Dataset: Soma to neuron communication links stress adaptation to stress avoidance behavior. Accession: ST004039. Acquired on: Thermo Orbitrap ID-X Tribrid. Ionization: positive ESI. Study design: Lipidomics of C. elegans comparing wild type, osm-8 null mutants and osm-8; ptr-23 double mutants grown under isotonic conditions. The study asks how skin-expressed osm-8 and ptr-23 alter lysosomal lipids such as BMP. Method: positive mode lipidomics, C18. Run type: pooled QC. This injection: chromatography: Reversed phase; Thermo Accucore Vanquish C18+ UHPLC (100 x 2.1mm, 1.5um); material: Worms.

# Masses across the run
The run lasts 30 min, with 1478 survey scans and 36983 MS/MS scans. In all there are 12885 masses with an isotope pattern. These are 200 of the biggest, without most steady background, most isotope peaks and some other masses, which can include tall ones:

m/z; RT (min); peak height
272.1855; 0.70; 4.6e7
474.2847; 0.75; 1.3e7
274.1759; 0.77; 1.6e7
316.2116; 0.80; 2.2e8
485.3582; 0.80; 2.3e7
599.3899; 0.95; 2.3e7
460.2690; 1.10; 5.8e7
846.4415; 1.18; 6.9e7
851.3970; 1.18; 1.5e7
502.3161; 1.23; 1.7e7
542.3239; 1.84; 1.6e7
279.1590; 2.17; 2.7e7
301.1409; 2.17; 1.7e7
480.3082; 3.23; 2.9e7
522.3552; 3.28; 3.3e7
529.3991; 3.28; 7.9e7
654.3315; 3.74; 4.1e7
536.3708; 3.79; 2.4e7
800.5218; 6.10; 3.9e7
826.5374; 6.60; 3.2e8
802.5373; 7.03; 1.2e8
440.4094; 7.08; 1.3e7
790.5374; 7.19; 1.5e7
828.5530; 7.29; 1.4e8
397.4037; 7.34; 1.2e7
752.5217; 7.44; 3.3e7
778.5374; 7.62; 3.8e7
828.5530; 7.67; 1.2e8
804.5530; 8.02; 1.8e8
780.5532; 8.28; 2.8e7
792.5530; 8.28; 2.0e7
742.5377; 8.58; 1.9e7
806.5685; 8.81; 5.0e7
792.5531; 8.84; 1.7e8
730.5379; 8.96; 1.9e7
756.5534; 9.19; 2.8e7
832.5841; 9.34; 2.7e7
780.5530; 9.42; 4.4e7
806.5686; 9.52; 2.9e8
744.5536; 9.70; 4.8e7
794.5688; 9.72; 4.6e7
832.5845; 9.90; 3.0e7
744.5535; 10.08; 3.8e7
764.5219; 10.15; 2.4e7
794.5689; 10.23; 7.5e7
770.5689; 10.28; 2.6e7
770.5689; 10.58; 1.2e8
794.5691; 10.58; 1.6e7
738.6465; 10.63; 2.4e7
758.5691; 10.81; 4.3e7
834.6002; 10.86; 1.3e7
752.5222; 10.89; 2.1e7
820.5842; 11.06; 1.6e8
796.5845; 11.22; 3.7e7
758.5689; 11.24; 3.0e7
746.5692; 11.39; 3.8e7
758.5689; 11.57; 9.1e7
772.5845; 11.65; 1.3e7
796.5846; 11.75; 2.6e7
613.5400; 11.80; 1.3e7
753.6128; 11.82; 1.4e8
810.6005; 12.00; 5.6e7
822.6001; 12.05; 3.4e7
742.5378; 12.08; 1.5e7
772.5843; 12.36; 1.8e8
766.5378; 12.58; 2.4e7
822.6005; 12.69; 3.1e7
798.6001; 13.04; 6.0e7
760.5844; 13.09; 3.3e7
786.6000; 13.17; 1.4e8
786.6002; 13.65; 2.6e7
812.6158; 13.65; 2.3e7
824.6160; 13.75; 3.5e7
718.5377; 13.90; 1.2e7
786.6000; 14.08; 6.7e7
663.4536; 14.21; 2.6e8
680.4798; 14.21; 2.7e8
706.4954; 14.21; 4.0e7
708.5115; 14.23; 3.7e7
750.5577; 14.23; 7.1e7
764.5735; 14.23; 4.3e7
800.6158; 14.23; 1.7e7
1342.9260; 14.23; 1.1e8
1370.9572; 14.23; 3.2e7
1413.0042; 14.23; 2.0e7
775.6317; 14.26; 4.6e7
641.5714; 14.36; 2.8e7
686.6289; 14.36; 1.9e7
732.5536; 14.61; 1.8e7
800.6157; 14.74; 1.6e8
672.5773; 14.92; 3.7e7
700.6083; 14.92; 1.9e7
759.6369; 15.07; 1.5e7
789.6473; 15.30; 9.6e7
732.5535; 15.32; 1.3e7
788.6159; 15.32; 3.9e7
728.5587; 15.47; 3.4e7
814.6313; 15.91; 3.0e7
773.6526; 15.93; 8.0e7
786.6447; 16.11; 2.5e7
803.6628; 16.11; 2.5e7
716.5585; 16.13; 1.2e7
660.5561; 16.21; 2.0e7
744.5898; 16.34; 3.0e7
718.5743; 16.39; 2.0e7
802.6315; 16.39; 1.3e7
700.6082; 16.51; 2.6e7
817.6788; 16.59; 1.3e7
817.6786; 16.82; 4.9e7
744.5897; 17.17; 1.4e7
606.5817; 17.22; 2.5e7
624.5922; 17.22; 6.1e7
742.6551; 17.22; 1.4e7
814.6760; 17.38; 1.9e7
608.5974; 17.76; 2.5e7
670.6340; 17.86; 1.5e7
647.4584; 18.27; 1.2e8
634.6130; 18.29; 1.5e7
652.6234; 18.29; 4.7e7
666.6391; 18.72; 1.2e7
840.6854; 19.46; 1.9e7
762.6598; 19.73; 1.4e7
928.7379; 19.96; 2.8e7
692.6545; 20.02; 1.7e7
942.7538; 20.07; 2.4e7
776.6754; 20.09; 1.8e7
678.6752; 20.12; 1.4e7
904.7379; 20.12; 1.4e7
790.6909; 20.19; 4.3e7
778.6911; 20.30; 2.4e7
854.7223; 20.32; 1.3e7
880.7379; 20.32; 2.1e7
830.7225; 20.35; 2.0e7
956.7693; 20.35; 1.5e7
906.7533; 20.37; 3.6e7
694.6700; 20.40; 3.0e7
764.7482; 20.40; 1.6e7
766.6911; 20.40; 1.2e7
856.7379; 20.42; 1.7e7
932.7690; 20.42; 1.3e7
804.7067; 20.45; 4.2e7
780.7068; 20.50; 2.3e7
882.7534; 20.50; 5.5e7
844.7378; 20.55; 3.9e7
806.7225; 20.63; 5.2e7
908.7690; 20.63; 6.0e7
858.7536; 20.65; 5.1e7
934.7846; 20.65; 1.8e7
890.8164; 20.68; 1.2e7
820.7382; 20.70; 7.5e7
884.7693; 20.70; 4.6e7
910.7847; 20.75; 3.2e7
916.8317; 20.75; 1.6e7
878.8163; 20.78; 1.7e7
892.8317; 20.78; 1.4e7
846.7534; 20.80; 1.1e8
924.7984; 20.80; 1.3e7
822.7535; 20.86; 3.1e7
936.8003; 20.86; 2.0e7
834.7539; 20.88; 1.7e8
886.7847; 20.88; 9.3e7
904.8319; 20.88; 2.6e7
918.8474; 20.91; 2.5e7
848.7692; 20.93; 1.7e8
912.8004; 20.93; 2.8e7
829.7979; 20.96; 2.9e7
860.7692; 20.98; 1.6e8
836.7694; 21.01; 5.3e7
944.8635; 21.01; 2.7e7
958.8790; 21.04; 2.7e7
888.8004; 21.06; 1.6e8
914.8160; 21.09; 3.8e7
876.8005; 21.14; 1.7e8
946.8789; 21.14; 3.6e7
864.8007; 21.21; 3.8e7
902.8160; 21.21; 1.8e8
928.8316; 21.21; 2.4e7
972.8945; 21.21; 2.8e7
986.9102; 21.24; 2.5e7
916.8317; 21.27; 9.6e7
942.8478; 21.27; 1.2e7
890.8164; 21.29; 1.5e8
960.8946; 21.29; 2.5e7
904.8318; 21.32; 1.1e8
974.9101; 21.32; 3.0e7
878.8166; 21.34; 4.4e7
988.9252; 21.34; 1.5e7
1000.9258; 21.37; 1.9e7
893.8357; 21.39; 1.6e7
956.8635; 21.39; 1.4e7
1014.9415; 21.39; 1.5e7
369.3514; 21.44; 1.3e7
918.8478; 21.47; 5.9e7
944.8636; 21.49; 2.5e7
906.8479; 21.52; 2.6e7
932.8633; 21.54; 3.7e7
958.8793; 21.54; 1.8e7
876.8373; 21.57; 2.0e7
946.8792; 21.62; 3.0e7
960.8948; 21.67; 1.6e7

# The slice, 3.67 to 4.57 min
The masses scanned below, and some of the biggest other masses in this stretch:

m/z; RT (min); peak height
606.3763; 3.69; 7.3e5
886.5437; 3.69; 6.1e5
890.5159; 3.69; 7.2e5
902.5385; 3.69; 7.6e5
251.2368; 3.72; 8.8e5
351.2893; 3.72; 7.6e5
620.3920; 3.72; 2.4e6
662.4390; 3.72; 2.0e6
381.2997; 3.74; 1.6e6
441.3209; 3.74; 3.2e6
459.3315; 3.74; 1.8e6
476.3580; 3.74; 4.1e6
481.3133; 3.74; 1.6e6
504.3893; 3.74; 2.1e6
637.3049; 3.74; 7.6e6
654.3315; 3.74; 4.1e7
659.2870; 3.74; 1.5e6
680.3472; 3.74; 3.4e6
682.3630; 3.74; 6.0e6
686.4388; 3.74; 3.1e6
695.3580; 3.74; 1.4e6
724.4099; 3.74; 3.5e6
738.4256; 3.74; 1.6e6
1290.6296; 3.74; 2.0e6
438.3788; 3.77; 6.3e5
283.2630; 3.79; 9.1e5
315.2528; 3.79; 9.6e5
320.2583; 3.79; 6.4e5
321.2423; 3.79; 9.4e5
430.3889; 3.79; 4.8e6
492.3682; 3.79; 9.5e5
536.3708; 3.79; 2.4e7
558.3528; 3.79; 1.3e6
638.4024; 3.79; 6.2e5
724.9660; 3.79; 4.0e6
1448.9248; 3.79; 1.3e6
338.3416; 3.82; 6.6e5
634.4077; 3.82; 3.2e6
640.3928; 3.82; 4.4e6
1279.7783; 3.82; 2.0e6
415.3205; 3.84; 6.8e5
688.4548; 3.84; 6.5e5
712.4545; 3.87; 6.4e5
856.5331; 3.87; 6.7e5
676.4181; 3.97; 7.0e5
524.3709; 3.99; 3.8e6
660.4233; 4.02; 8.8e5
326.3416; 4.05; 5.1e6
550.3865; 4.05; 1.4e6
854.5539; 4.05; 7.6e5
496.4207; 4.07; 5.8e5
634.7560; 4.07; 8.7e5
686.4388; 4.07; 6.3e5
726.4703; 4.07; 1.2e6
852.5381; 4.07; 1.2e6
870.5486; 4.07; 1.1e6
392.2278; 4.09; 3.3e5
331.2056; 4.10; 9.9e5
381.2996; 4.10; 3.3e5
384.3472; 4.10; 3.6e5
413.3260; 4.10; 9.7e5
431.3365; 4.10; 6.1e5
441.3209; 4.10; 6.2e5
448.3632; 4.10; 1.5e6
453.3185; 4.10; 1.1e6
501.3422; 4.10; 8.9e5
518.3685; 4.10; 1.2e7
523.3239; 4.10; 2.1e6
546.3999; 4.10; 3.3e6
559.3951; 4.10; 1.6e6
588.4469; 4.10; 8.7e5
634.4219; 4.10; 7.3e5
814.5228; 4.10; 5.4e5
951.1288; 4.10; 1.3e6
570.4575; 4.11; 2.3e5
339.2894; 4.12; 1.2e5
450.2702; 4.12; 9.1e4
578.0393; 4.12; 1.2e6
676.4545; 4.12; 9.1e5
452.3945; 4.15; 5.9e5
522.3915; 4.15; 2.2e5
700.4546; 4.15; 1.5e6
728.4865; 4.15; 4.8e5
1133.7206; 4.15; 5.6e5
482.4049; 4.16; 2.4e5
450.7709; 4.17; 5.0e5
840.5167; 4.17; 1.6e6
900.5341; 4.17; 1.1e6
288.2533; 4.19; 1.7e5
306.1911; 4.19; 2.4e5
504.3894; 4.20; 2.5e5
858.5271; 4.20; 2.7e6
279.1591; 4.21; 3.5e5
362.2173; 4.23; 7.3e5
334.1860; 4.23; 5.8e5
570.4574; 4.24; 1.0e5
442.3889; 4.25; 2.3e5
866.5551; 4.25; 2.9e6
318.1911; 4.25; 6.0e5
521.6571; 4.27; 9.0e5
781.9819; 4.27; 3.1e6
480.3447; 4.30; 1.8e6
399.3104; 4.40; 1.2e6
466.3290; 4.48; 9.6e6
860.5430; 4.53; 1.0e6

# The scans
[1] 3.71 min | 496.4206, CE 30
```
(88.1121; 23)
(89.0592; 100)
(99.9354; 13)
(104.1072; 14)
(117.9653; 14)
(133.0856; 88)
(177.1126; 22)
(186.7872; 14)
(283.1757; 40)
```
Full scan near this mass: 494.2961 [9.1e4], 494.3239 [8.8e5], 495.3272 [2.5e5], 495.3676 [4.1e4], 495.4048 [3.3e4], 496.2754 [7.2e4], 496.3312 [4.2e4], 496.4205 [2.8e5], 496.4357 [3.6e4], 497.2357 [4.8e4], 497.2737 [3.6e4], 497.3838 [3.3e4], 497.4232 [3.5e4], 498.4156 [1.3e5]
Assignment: Ion formula C26H58NO7+; adduct and structure open. Confidence 0.92.

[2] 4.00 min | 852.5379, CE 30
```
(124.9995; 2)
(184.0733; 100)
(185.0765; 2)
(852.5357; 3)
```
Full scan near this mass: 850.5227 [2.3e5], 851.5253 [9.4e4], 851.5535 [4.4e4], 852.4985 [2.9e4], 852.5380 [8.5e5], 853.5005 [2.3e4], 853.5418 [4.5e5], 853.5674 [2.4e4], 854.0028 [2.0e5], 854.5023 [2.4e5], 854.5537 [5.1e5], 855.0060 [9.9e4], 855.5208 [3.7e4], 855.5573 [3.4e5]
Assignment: Tentative composition C46H79NO11P+. Confidence 0.81. Likely class: Glycerophospholipids.
Peaks:
m/z 184.0733 C5H15NO4P+
m/z 852.5357 C46H79NO11P+ precursor

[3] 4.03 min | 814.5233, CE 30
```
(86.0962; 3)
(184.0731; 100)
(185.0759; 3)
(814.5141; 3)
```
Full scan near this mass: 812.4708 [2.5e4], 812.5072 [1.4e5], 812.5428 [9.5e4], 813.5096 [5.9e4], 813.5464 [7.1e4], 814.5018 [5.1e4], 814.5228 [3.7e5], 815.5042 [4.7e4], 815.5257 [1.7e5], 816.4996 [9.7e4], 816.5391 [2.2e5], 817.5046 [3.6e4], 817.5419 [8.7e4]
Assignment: Tentative composition C43H77NO11P+. Confidence 0.68. Likely class: Glycerophospholipids.
Peaks:
m/z 184.0731 C5H15NO4P+
m/z 814.5141 C43H77NO11P+ precursor

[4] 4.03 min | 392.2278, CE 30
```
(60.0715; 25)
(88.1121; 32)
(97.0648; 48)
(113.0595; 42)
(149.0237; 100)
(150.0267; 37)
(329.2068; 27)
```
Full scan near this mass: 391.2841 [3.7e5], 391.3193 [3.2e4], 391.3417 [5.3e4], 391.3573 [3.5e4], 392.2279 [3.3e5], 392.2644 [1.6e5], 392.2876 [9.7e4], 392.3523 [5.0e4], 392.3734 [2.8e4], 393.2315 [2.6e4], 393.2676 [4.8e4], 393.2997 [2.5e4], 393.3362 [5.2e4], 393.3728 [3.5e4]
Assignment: Tentative composition C18H34NO8+. A better scan would help confirm this. Confidence 0.73. The spectrum may be mixed.
Peaks:
m/z 88.1121 C5H14N+
m/z 97.0648 C6H9O+
m/z 113.0595 C6H9O2+
m/z 149.0237 C8H5O3+

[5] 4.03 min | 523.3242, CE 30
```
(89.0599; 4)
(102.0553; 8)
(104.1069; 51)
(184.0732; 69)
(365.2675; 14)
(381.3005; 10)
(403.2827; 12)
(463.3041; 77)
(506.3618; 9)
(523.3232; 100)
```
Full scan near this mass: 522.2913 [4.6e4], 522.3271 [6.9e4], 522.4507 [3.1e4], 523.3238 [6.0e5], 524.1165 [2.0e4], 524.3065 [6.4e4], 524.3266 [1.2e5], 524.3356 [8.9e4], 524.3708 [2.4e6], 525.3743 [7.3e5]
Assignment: Fragments with one fitting formula: 104.1069 C5H14NO+, 89.0599 C4H9O2+. Often a marker: 104.1069 (choline); isomers are possible. No formula scored well. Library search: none.

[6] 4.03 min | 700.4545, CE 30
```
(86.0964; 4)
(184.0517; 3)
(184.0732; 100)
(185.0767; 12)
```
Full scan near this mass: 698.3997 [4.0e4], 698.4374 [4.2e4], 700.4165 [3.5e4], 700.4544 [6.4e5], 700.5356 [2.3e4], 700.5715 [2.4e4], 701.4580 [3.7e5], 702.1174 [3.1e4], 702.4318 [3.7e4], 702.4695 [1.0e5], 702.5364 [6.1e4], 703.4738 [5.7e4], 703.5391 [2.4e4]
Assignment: Likely the lipid PS 31:2 (C37H68NO10P, [M+H-H2O]+). A better scan would help confirm this. Confidence 0.77.
Peaks:
m/z 184.0732 C5H15NO4P+

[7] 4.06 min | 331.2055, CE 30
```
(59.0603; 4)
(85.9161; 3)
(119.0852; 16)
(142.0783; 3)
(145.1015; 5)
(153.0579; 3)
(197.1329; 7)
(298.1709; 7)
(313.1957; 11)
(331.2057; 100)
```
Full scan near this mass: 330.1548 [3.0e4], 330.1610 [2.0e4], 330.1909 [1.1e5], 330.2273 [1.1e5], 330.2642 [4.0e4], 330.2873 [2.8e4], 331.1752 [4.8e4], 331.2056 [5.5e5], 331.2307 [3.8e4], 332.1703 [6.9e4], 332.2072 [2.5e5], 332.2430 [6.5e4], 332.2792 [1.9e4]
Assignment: C24H27O+; most likely C24H26O as [M+H]+. No structure assigned. Confidence 0.93. Likely class: Benzene and substituted derivatives.
Peaks:
m/z 119.0852 C9H11+
m/z 142.0783 C11H10+•
m/z 145.1015 C11H13+
m/z 197.1329 C15H17+
m/z 298.1709 C23H22+•
m/z 331.2057 C24H27O+ precursor
Possible structures for C24H26O [M+H]+ (probability):
2,6-bis[(3,4-dimethylphenyl)methylidene]cyclohexan-1-one, Cc1ccc(C=C2CCCC(=Cc3ccc(C)c(C)c3)C2=O)cc1C: 28%
2,6-bis[(2,4-dimethylphenyl)methylidene]cyclohexan-1-one, Cc1ccc(C=C2CCCC(=Cc3ccc(C)cc3C)C2=O)c(C)c1: 7%
Cc1cc(C)cc(C=C2CCCC(=Cc3cc(C)cc(C)c3)C2=O)c1 (in silico): 5%
2,6-bis[(2,5-dimethylphenyl)methylidene]cyclohexan-1-one, Cc1ccc(C)c(C=C2CCCC(=Cc3cc(C)ccc3C)C2=O)c1: 4%
none of these: 56%

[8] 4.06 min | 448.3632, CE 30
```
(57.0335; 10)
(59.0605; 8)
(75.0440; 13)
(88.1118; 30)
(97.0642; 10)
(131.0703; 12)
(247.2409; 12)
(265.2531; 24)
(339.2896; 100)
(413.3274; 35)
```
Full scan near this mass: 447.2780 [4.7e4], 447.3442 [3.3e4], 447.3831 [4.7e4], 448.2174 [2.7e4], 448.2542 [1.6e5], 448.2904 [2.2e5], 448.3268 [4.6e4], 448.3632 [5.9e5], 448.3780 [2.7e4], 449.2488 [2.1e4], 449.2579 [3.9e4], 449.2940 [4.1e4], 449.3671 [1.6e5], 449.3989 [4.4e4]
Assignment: Ion formula C24H50NO6+; adduct and structure open. Confidence 1.00. Likely class: Glycerolipids.
Peaks:
m/z 57.0335 C3H5O+
m/z 75.0440 C3H7O2+
m/z 97.0642 C6H9O+
m/z 131.0703 C6H11O3+
m/z 339.2896 C21H39O3+

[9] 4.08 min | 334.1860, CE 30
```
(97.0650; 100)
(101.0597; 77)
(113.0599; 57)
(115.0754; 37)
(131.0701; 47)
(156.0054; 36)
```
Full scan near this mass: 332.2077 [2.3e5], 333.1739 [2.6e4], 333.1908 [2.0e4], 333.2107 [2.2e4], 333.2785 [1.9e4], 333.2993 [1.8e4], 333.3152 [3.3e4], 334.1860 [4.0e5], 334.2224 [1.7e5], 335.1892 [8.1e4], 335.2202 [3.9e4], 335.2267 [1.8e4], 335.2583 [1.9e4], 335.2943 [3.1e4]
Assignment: Ion formula C15H28NO7+; adduct and structure open. Confidence 0.97.
Peaks:
m/z 97.0650 C6H9O+
m/z 101.0597 C5H9O2+
m/z 113.0599 C6H9O2+
m/z 115.0754 C6H11O2+
m/z 131.0701 C6H11O3+
m/z 156.0054 C6H4O5+•

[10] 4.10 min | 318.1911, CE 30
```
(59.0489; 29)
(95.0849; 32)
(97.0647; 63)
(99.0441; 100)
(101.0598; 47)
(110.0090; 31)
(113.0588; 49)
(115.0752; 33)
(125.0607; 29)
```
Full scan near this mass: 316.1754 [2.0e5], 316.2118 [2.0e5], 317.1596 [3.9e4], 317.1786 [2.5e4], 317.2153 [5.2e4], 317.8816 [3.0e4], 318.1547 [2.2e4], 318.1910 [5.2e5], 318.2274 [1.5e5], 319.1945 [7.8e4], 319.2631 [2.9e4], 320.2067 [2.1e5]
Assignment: Ion formula C15H28NO6+; adduct and structure open. Confidence 0.98.
Peaks:
m/z 59.0489 C3H7O+
m/z 95.0849 C7H11+
m/z 97.0647 C6H9O+
m/z 99.0441 C5H7O2+
m/z 101.0598 C5H9O2+
m/z 113.0588 C6H9O2+
m/z 115.0752 C6H11O2+

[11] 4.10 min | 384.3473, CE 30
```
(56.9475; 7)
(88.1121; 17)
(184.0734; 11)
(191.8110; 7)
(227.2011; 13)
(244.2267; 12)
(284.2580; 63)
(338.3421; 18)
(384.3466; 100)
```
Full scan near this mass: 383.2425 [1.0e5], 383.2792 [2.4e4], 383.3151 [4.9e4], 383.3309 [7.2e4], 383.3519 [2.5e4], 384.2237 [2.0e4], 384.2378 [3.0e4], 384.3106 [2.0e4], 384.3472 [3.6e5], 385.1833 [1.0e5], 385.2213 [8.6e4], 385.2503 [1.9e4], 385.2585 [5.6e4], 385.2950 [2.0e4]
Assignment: C23H46NO3+; most likely C23H45NO3 as [M+H]+. No structure assigned. Confidence 0.91.
Peaks:
m/z 88.1121 C5H14N+
m/z 244.2267 C14H30NO2+
m/z 284.2580 C17H34NO2+
m/z 384.3466 C23H46NO3+ precursor

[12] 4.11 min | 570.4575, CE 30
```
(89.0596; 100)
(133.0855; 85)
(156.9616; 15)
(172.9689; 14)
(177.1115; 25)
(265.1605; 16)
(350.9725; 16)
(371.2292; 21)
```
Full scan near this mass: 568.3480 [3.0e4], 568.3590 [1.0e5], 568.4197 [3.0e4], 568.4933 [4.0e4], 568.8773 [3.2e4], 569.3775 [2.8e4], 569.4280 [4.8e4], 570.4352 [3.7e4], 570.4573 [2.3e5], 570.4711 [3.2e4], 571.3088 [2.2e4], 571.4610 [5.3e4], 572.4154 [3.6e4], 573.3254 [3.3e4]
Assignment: C29H64NO9+; most likely C29H60O9 as [M+NH4]+. No structure assigned. Confidence 0.93. Likely class: Organooxygen compounds.
Peaks:
m/z 89.0596 C4H9O2+
m/z 133.0855 C6H13O3+
m/z 177.1115 C8H17O4+
Possible structures for C29H60O9 [M+NH4]+ (probability):
CCCCCCCCCCCC(C)OCCOCCOCCOCCOCCOCCOCCOCCO: 26%
CCCCCCCCCCCCCOCCOCCOCCOCCOCCOCCOCCOCCO: 14%
CCCCCCCCCCC(CC)OCCOCCOCCOCCOCCOCCOCCOCCO (in silico): 4%
CCCCCCC(CCCCCC)OCCOCCOCCOCCOCCOCCOCCOCCO (in silico): 3%
none of these: 53%

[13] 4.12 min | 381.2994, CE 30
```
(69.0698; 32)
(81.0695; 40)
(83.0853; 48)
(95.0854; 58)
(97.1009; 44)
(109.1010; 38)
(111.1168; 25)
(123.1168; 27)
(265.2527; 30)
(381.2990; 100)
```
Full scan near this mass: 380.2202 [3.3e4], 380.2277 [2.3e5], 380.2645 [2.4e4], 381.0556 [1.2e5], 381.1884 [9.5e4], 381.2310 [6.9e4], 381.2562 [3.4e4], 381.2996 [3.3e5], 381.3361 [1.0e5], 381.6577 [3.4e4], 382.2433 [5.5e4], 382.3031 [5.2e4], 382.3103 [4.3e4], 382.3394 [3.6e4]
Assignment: Ion formula C23H41O4+; adduct and structure open. Confidence 1.00. Likely class: Glycerolipids.
Peaks:
m/z 69.0698 C5H9+
m/z 81.0695 C6H9+
m/z 83.0853 C6H11+
m/z 95.0854 C7H11+
m/z 97.1009 C7H13+
m/z 109.1010 C8H13+
m/z 111.1168 C8H15+
m/z 123.1168 C9H15+
m/z 265.2527 C18H33O+
m/z 381.2990 C23H41O4+ precursor

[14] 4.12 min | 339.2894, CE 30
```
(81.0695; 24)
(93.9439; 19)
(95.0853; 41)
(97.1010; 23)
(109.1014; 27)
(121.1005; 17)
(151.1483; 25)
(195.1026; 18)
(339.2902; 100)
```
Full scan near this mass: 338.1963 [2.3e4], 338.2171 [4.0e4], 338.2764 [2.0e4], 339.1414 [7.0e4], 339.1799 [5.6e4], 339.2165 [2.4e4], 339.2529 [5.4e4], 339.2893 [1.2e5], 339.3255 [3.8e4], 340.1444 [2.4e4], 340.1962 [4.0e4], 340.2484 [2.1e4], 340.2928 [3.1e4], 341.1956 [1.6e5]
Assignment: Ion formula C21H39O3+; adduct and structure open. May be an in-source fragment. Confidence 0.96.
Peaks:
m/z 81.0695 C6H9+
m/z 95.0853 C7H11+
m/z 97.1010 C7H13+
m/z 109.1014 C8H13+
m/z 121.1005 C9H13+
m/z 151.1483 C11H19+
m/z 339.2902 C21H39O3+ precursor

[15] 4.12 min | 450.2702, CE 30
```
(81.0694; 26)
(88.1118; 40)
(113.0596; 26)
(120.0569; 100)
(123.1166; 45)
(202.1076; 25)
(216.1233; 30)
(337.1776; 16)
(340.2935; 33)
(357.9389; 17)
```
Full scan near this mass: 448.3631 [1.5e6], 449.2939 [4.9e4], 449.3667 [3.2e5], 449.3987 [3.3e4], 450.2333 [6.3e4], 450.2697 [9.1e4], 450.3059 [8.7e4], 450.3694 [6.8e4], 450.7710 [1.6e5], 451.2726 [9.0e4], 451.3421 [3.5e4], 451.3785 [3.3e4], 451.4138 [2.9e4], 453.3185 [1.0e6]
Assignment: Fragments with one fitting formula: 123.1166 C9H15+, 113.0596 C6H9O2+, 88.1118 C5H14N+, 81.0694 C6H9+. No formula scored well. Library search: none. The spectrum may be mixed.

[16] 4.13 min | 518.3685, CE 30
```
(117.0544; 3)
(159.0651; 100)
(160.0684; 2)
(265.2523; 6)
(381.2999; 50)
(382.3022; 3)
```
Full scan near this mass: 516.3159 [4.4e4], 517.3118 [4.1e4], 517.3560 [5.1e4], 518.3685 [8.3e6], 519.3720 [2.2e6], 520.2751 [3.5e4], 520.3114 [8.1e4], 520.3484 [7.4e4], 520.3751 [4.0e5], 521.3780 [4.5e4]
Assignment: Ion formula C27H52NO8+; adduct and structure open. Confidence 1.00.
Peaks:
m/z 159.0651 C7H11O4+
m/z 265.2523 C18H33O+
m/z 381.2999 C23H41O4+

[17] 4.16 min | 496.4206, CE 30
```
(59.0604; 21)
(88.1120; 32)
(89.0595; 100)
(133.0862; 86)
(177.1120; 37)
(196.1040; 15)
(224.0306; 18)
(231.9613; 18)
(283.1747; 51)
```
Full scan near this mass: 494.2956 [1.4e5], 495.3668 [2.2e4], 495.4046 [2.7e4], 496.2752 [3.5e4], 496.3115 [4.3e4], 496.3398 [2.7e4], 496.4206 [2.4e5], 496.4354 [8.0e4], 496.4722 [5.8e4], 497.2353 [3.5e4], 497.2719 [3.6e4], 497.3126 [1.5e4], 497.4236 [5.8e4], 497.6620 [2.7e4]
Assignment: Ion formula C26H58NO7+; adduct and structure open. Confidence 0.92.
Peaks:
m/z 283.1747 C12H27O7+

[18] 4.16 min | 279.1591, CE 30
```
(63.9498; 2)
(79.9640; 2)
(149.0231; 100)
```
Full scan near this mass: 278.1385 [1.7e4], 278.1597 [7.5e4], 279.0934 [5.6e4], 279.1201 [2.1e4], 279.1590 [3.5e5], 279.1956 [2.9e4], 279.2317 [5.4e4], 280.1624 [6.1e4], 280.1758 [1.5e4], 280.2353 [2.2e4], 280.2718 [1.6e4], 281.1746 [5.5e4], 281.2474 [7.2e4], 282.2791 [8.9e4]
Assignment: Ion formula C16H23O4+; adduct and structure open. Confidence 0.98. Likely class: Benzene and substituted derivatives.
Peaks:
m/z 149.0231 C8H5O3+
Possible structures for C16H22O4 [M+H]+ (probability):
Dibutyl phthalate, CCCCOC(=O)c1ccccc1C(=O)OCCCC: 26%
Diisobutyl phthalate, CC(C)COC(=O)c1ccccc1C(=O)OCC(C)C: 6%
Octyl hydrogen phthalate, CCCCCCCCOC(=O)c1ccccc1C(=O)O: 5%
none of these: 63%

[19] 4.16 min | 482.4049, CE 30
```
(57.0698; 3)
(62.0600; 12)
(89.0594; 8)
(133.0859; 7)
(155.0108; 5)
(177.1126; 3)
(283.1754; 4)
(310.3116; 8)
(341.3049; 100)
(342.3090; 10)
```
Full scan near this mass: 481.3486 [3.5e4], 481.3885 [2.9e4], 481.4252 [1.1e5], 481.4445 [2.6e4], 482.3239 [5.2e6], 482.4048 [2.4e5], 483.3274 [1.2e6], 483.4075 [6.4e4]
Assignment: Ion formula C25H56NO7+; adduct and structure open. A better scan would help confirm this. Some main peaks are unassigned, so the spectrum may be mixed. The spectrum may be mixed.

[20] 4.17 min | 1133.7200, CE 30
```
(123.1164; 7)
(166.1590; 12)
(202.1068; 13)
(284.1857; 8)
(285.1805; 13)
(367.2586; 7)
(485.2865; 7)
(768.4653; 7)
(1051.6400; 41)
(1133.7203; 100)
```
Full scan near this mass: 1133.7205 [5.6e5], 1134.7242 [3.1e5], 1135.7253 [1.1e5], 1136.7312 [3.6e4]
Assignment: Fragments with one fitting formula: 166.1590 C11H20N+, 123.1164 C9H15+. No formula scored well. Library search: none.

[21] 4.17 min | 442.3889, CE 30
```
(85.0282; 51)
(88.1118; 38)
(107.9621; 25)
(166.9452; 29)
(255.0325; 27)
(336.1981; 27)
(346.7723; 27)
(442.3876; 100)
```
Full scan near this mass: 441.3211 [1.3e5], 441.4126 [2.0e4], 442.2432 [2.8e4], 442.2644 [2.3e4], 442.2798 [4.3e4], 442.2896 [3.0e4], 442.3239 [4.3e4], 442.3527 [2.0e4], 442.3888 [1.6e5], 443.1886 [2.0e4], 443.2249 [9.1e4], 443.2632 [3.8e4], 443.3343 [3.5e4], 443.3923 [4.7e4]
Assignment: Tentative composition C26H52NO4+. The spectrum may be mixed.

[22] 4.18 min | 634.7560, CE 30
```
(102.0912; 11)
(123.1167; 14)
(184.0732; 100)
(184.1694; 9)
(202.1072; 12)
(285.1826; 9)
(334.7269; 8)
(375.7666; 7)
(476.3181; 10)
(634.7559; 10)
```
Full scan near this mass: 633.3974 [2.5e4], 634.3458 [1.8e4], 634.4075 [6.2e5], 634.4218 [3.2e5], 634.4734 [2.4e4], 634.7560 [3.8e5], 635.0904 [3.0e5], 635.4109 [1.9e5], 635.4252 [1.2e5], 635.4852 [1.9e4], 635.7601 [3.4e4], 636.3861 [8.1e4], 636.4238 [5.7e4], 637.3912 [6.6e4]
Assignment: Fragments with one fitting formula: 123.1167 C9H15+, 102.0912 C5H12NO+. No formula scored well. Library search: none. The spectrum may be mixed.

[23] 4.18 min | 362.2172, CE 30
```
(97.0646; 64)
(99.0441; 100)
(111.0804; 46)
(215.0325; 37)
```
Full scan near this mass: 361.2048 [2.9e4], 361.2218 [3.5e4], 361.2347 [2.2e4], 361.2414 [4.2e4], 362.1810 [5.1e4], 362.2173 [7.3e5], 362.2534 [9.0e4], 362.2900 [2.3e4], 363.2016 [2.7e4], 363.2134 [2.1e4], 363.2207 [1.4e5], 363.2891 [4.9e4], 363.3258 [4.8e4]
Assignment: Ion formula C17H32NO7+; adduct and structure open. Confidence 0.95.
Peaks:
m/z 97.0646 C6H9O+
m/z 99.0441 C5H7O2+
m/z 111.0804 C7H11O+
Possible structures for C17H28O7 [M+NH4]+ (probability):
[6-oxo-6-(2-prop-2-enoyloxyethoxy)hexyl] 6-hydroxyhexanoate, C=CC(=O)OCCOC(=O)CCCCCOC(=O)CCCCCO: 30%
Monic acid A, CC(=CC(=O)O)CC1OCC(CC2OC2C(C)C(C)O)C(O)C1O: 7%
none of these: 63%

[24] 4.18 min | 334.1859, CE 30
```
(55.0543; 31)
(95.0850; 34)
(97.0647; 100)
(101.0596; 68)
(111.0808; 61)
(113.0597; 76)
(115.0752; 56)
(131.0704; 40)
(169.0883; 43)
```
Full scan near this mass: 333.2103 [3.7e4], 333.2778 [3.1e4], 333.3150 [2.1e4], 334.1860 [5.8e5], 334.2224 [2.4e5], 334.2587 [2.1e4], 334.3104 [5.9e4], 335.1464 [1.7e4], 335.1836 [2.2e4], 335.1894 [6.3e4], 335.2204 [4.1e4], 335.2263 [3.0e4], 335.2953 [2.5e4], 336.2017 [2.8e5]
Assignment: Ion formula C15H28NO7+; adduct and structure open. Confidence 0.97.
Peaks:
m/z 55.0543 C4H7+
m/z 95.0850 C7H11+
m/z 97.0647 C6H9O+
m/z 101.0596 C5H9O2+
m/z 111.0808 C7H11O+
m/z 113.0597 C6H9O2+
m/z 115.0752 C6H11O2+
m/z 131.0704 C6H11O3+
m/z 169.0883 C12H11N+•

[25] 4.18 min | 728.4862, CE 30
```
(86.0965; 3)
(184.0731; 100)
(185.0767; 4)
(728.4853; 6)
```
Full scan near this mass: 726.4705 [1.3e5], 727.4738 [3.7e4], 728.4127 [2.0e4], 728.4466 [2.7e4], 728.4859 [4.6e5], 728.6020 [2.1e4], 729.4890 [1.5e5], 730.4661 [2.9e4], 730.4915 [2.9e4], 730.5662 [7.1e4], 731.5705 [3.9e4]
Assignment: Tentatively the lipid PS O-33:4 (C39H70NO9P, [M+H]+). A better scan would help confirm this. Confidence 0.66.
Peaks:
m/z 184.0731 C5H15NO4P+
m/z 728.4853 C39H71NO9P+ precursor

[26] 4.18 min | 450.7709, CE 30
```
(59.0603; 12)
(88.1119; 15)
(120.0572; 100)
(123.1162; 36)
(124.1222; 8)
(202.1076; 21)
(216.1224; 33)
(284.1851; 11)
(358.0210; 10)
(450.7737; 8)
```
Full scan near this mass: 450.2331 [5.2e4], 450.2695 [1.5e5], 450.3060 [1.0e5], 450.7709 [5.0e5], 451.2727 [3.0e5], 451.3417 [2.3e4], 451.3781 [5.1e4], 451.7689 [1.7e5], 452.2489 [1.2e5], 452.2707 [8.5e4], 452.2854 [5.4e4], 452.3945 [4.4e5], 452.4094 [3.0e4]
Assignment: Fragments with one fitting formula: 123.1162 C9H15+, 88.1119 C5H14N+, 59.0603 C2H7N2+. No formula scored well. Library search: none. The spectrum may be mixed.

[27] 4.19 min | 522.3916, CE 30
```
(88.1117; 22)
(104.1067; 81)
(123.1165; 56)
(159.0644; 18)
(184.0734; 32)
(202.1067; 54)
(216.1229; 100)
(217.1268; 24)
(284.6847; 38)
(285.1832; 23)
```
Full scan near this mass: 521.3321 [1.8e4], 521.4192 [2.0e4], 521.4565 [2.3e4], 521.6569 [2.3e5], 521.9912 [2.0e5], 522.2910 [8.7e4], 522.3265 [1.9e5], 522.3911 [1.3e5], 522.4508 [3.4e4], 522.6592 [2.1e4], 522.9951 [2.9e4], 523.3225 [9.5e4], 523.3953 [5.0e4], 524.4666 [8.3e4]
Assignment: Ion formula C27H57NO6P+; adduct and structure open. The spectrum may be mixed.

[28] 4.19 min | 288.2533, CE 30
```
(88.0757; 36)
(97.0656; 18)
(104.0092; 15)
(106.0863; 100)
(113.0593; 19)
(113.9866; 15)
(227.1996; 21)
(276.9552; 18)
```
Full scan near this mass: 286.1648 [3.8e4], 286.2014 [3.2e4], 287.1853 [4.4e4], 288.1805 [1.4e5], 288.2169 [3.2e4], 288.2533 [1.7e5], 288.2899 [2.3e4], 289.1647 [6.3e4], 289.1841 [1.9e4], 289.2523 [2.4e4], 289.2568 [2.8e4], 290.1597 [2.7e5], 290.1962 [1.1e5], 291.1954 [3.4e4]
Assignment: [M+H]+ of C16H33NO3: Lauryl diethanolamide, CCCCCCCCCCCC(=O)N(CCO)CCO, or an isomer much like it. Confidence 0.94. Likely class: Fatty Acyls.
Peaks:
m/z 88.0757 C4H10NO+
m/z 106.0863 C4H12NO2+
m/z 113.0593 C6H9O2+
m/z 227.1996 C14H27O2+ (C2H7NO lost)
Possible structures for C16H33NO3 [M+H]+ (probability):
Lauryl diethanolamide, CCCCCCCCCCCC(=O)N(CCO)CCO: 15%
none of these: 85%

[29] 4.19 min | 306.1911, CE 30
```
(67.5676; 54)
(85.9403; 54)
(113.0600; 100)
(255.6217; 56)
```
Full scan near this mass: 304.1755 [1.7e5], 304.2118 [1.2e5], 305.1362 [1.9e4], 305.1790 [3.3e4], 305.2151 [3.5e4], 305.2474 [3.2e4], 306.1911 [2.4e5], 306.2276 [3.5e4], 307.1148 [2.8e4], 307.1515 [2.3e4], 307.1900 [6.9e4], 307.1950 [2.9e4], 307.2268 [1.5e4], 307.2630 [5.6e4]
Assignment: Tentative composition C14H28NO6+. A better scan would help confirm this. Some main peaks are unassigned, so the spectrum may be mixed.

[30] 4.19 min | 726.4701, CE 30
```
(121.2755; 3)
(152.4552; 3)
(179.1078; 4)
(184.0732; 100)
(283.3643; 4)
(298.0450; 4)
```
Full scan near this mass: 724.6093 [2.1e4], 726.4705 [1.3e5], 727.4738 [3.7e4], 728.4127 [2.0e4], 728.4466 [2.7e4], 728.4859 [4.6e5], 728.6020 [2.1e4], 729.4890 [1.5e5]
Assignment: Tentatively the lipid PS O-33:5 (C39H68NO9P, [M+H]+). Confidence 0.62.
Peaks:
m/z 184.0732 C5H15NO4P+

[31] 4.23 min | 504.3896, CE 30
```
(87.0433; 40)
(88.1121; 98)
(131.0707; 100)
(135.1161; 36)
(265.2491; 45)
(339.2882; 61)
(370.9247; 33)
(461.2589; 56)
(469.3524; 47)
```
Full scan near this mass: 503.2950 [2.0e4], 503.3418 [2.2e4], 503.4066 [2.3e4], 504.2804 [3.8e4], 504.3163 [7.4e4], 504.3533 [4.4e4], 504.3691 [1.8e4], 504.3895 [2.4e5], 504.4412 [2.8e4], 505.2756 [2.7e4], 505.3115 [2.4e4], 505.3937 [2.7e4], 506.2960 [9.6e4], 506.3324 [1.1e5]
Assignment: Ion formula C27H54NO7+; adduct and structure open. Confidence 0.99.
Peaks:
m/z 87.0433 C4H7O2+
m/z 131.0707 C6H11O3+
m/z 135.1161 C10H15+
m/z 339.2882 C21H39O3+
m/z 469.3524 C27H49O6+ (H2O + NH3 lost)

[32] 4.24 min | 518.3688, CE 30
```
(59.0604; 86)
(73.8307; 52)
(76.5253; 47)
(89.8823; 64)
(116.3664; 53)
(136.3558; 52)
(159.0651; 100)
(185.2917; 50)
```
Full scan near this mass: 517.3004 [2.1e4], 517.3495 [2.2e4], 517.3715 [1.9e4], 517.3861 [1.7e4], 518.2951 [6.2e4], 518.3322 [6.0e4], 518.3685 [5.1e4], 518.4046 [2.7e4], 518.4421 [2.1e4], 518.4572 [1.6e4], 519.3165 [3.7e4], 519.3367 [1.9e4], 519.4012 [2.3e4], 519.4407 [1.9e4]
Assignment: Ion formula C27H52NO8+; adduct and structure open. A better scan would help confirm this. Some main peaks are unassigned, so the spectrum may be mixed. The spectrum may be mixed.

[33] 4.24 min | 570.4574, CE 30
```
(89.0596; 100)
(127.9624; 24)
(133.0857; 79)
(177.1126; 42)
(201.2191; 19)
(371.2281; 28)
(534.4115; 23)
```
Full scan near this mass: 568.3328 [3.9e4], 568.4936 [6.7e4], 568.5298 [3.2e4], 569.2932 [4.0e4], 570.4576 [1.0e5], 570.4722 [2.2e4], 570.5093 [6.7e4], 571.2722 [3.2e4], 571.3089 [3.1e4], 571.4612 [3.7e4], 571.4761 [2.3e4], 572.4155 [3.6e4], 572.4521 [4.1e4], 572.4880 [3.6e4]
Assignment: C29H64NO9+; most likely C29H60O9 as [M+NH4]+. No structure assigned. Confidence 0.93. Likely class: Organooxygen compounds.
Peaks:
m/z 89.0596 C4H9O2+
m/z 133.0857 C6H13O3+
m/z 177.1126 C8H17O4+
Possible structures for C29H60O9 [M+NH4]+ (probability):
CCCCCCCCCCCC(C)OCCOCCOCCOCCOCCOCCOCCOCCO: 26%
CCCCCCCCCCCCCOCCOCCOCCOCCOCCOCCOCCOCCO: 14%
CCCCCCCCCCC(CC)OCCOCCOCCOCCOCCOCCOCCOCCO (in silico): 4%
CCCCCCC(CCCCCC)OCCOCCOCCOCCOCCOCCOCCOCCO (in silico): 3%
none of these: 53%

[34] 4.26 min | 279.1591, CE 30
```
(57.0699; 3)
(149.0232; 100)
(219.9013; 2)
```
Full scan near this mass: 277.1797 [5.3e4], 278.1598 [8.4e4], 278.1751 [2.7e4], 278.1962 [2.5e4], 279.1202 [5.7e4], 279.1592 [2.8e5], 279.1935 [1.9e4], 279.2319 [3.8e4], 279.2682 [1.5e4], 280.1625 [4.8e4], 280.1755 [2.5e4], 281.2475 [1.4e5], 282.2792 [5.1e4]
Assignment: Ion formula C16H23O4+; adduct and structure open. Confidence 1.00. Likely class: Benzene and substituted derivatives.
Peaks:
m/z 149.0232 C8H5O3+
Possible structures for C16H22O4 [M+H]+ (probability):
Dibutyl phthalate, CCCCOC(=O)c1ccccc1C(=O)OCCCC: 26%
Diisobutyl phthalate, CC(C)COC(=O)c1ccccc1C(=O)OCC(C)C: 9%
Octyl hydrogen phthalate, CCCCCCCCOC(=O)c1ccccc1C(=O)O: 7%
2-(2-methylheptoxycarbonyl)benzoic acid, CCCCCC(C)COC(=O)c1ccccc1C(=O)O: 3%
none of these: 55%

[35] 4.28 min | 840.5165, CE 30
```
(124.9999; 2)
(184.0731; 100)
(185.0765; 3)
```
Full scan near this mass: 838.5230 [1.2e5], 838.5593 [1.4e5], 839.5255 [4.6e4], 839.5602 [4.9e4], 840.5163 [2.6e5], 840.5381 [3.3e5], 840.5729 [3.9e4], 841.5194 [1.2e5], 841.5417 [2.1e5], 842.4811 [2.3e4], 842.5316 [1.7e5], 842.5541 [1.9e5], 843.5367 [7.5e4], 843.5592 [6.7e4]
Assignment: Tentative composition C46H76NNaO9P+. Another ion of the same compound would help confirm this. Confidence 0.57. The spectrum may be mixed.

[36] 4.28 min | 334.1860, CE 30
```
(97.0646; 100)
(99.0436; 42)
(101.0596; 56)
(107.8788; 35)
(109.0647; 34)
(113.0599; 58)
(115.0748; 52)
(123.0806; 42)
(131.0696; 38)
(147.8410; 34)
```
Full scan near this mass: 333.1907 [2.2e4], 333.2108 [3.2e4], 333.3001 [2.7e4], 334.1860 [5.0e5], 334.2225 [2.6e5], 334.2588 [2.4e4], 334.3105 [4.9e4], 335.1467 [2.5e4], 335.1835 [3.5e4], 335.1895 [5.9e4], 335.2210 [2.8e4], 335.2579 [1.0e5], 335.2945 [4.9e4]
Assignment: Ion formula C15H28NO7+; adduct and structure open. Confidence 0.97.
Peaks:
m/z 97.0646 C6H9O+
m/z 99.0436 C5H7O2+
m/z 101.0596 C5H9O2+
m/z 109.0647 C7H9O+
m/z 113.0599 C6H9O2+
m/z 115.0748 C6H11O2+
m/z 123.0806 C8H11O+
m/z 131.0696 C6H11O3+

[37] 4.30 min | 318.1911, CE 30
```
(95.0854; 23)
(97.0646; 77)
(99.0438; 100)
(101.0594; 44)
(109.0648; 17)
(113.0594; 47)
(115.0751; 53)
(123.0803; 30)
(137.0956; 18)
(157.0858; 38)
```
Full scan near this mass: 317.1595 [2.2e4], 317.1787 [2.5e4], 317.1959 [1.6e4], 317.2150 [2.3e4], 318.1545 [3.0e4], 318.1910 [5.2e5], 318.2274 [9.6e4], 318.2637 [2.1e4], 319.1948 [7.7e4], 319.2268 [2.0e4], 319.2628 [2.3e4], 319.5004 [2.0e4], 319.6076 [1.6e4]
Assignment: Ion formula C15H28NO6+; adduct and structure open. Confidence 0.98.
Peaks:
m/z 95.0854 C7H11+
m/z 97.0646 C6H9O+
m/z 99.0438 C5H7O2+
m/z 101.0594 C5H9O2+
m/z 109.0648 C7H9O+
m/z 113.0594 C6H9O2+
m/z 115.0751 C6H11O2+
m/z 123.0803 C8H11O+
m/z 137.0956 C9H13O+
m/z 157.0858 C8H13O3+

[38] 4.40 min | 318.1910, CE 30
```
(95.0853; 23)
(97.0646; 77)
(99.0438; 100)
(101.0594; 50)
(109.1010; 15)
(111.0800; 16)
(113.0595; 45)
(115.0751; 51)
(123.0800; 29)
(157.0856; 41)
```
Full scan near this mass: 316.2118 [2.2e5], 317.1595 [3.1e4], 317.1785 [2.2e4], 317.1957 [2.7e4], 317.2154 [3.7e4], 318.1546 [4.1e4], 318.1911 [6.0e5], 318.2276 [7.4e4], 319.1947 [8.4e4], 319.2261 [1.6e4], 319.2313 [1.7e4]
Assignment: Ion formula C15H28NO6+; adduct and structure open. Confidence 0.94.
Peaks:
m/z 95.0853 C7H11+
m/z 97.0646 C6H9O+
m/z 99.0438 C5H7O2+
m/z 101.0594 C5H9O2+
m/z 109.1010 C8H13+
m/z 111.0800 C7H11O+
m/z 113.0595 C6H9O2+
m/z 115.0751 C6H11O2+
m/z 123.0800 C8H11O+
m/z 157.0856 C8H13O3+

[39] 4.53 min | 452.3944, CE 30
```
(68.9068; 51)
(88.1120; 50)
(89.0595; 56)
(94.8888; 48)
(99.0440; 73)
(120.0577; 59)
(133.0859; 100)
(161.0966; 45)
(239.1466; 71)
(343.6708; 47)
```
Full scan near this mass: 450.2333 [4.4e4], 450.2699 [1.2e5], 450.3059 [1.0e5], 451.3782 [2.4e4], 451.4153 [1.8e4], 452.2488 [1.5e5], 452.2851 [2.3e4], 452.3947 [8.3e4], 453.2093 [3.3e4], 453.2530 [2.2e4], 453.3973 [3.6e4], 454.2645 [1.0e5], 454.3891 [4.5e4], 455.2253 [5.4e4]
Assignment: Tentative composition C24H54NO6+. Confidence 0.53. The spectrum may be mixed.
Peaks:
m/z 99.0440 C5H7O2+
m/z 120.0577 C8H8O+•
m/z 161.0966 C11H13O+

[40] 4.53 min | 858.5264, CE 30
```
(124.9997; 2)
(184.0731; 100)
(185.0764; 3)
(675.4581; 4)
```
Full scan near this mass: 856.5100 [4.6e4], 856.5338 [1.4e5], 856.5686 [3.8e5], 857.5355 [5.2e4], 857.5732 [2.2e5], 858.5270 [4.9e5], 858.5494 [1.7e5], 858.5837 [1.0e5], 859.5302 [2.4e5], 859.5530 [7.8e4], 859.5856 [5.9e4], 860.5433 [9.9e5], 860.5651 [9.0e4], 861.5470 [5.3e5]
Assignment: Ion formula C46H78NNaO10P+; adduct and structure open. Confidence 0.94. Likely class: Glycerophospholipids. Another ion of the same compound would help confirm this.

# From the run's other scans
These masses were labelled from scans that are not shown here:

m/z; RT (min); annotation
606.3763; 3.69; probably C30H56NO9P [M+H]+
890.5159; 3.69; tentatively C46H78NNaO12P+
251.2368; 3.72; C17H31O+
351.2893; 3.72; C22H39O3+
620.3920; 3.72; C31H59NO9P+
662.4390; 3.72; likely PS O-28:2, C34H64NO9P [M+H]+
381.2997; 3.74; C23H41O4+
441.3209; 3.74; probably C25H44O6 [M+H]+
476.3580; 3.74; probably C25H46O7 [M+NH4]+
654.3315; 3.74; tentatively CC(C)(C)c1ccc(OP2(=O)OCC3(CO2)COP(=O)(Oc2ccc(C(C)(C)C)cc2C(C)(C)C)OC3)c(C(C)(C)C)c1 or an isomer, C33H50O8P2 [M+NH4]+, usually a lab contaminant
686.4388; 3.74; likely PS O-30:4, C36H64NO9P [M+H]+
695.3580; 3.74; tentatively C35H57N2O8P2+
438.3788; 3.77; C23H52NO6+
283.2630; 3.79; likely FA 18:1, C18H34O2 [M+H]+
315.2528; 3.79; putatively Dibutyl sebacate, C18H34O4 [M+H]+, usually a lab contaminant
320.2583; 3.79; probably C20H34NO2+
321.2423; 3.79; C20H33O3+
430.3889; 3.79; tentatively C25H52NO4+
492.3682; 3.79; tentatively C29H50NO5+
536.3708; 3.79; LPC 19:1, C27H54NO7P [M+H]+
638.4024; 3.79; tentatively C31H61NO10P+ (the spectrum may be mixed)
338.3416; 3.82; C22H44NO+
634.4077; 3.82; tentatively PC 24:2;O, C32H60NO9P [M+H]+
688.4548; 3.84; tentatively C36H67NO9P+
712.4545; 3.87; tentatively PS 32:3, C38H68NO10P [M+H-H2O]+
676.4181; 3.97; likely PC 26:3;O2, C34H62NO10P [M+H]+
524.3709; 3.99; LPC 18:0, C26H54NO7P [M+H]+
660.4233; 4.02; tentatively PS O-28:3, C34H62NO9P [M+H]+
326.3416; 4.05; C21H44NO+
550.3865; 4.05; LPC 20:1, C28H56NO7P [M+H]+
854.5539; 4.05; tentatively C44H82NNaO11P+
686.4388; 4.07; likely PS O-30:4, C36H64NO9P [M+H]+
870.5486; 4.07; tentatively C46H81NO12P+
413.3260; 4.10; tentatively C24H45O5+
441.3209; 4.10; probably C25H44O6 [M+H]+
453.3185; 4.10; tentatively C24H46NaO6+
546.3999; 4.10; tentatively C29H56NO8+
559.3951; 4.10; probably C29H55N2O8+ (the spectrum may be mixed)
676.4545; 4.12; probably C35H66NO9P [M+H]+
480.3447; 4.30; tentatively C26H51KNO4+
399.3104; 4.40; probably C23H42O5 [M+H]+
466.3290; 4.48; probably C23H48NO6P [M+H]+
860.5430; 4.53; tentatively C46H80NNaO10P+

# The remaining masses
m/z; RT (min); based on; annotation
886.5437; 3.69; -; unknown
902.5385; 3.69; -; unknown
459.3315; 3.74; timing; probably [M+H]+ of the molecule that gives 476.3580 (C25H46O7)
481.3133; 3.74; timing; probably [M+Na]+ of the molecule that gives 476.3580 (C25H46O7)
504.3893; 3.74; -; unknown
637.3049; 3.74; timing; probably [M+H]+ of the molecule that gives 654.3315 (C33H50O8P2), usually a lab contaminant
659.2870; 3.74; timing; probably [M+Na]+ of the molecule that gives 654.3315 (C33H50O8P2), usually a lab contaminant
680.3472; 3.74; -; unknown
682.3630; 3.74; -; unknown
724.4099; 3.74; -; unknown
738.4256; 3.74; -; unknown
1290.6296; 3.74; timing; probably [2M+NH4]+ of the molecule that gives 654.3315 (C33H50O8P2), usually a lab contaminant
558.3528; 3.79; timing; probably [M+Na]+ of the molecule that gives 536.3708 (LPC 19:1)
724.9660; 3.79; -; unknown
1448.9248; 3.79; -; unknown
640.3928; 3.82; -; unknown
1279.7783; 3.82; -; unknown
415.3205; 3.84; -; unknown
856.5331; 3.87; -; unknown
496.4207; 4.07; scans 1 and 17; C26H58NO7+
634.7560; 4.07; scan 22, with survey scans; probably an isotope peak of 634.4219
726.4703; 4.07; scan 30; tentatively PS O-33:5, C39H68NO9P [M+H]+
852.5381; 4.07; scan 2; tentatively C46H79NO11P+
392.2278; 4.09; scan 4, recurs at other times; tentatively C18H34NO8+ (the spectrum may be mixed) (perhaps background, or a peak's tail)
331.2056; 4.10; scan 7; probably C24H26O [M+H]+
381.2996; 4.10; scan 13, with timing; C23H41O4+, probably an in-source fragment of the molecule that gives 518.3685 (C27H48O8)
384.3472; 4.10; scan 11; probably C23H45NO3 [M+H]+
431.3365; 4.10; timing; probably [M+H]+ of the molecule that gives 453.3185 (tentatively C24H46O6)
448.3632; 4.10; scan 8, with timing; probably [M+NH4]+ of the molecule that gives 453.3185 (tentatively C24H46O6)
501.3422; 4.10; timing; probably [M+H]+ of the molecule that gives 518.3685 (C27H48O8)
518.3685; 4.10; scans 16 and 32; C27H52NO8+, which with 501.3422, 523.3239 and 381.2996 fits [M+NH4]+ of C27H48O8
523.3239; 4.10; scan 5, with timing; probably [M+Na]+ of the molecule that gives 518.3685 (C27H48O8)
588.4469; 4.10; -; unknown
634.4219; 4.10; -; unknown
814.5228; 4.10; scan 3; tentatively C43H77NO11P+
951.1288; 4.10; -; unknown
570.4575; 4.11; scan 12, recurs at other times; probably C29H60O9 [M+NH4]+ (perhaps background, or a peak's tail)
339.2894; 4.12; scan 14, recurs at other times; C21H39O3+ (perhaps background, or a peak's tail)
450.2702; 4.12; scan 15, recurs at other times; unknown (perhaps background, or a peak's tail)
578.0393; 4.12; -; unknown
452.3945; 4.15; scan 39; tentatively C24H54NO6+ (the spectrum may be mixed)
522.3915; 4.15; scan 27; probably C27H57NO6P+ (the spectrum may be mixed)
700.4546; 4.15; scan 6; likely PS 31:2, C37H68NO10P [M+H-H2O]+
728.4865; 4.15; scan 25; tentatively PS O-33:4, C39H70NO9P [M+H]+
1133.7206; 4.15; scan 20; unknown
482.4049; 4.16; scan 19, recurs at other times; probably C25H56NO7+ (the spectrum may be mixed) (perhaps background, or a peak's tail)
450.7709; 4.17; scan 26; unknown
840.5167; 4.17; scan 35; tentatively C46H76NNaO9P+ (the spectrum may be mixed)
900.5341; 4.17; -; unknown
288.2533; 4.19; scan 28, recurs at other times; Lauryl diethanolamide or an isomer, C16H33NO3 [M+H]+, usually a lab contaminant (perhaps background, or a peak's tail)
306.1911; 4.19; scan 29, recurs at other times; tentatively C14H28NO6+ (the spectrum may be mixed) (perhaps background, or a peak's tail)
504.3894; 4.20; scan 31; C27H54NO7+
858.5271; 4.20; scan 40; probably C46H78NNaO10P+
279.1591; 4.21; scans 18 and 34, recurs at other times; C16H23O4+ (perhaps background, or a peak's tail)
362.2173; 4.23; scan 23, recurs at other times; C17H32NO7+ (perhaps background, or a peak's tail)
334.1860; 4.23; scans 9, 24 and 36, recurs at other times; C15H28NO7+ (perhaps background, or a peak's tail)
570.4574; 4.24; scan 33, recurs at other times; probably C29H60O9 [M+NH4]+ (perhaps background, or a peak's tail)
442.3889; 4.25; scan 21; tentatively C26H52NO4+ (the spectrum may be mixed)
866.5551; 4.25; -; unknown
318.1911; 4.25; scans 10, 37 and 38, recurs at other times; C15H28NO6+ (perhaps background, or a peak's tail)
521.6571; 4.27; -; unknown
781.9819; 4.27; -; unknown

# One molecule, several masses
- At 3.74 min, 4 masses probably come from one molecule, tentatively CC(C)(C)c1ccc(OP2(=O)OCC3(CO2)COP(=O)(Oc2ccc(C(C)(C)C)cc2C(C)(C)C)OC3)c(C(C)(C)C)c1 or an isomer (C33H50O8P2), usually a lab contaminant: 654.3315 [M+NH4]+, 637.3049 [M+H]+, 659.2870 [M+Na]+ and 1290.6296 [2M+NH4]+.
- At 3.74 min, 3 masses probably come from one molecule, C25H46O7: 476.3580 [M+NH4]+, 459.3315 [M+H]+ and 481.3133 [M+Na]+.
- At 3.79 min, 2 masses probably come from one molecule, LPC 19:1 (C27H54NO7P): 536.3708 [M+H]+ and 558.3528 [M+Na]+.
- At 4.10 min, 4 masses probably come from one molecule, C27H48O8: 518.3685 [M+NH4]+, 501.3422 [M+H]+, 523.3239 [M+Na]+ and 381.2996 fragment.
- At 4.10 min, 3 masses probably come from one molecule, C24H46O6: 453.3185 [M+Na]+, 431.3365 [M+H]+ and 448.3632 [M+NH4]+.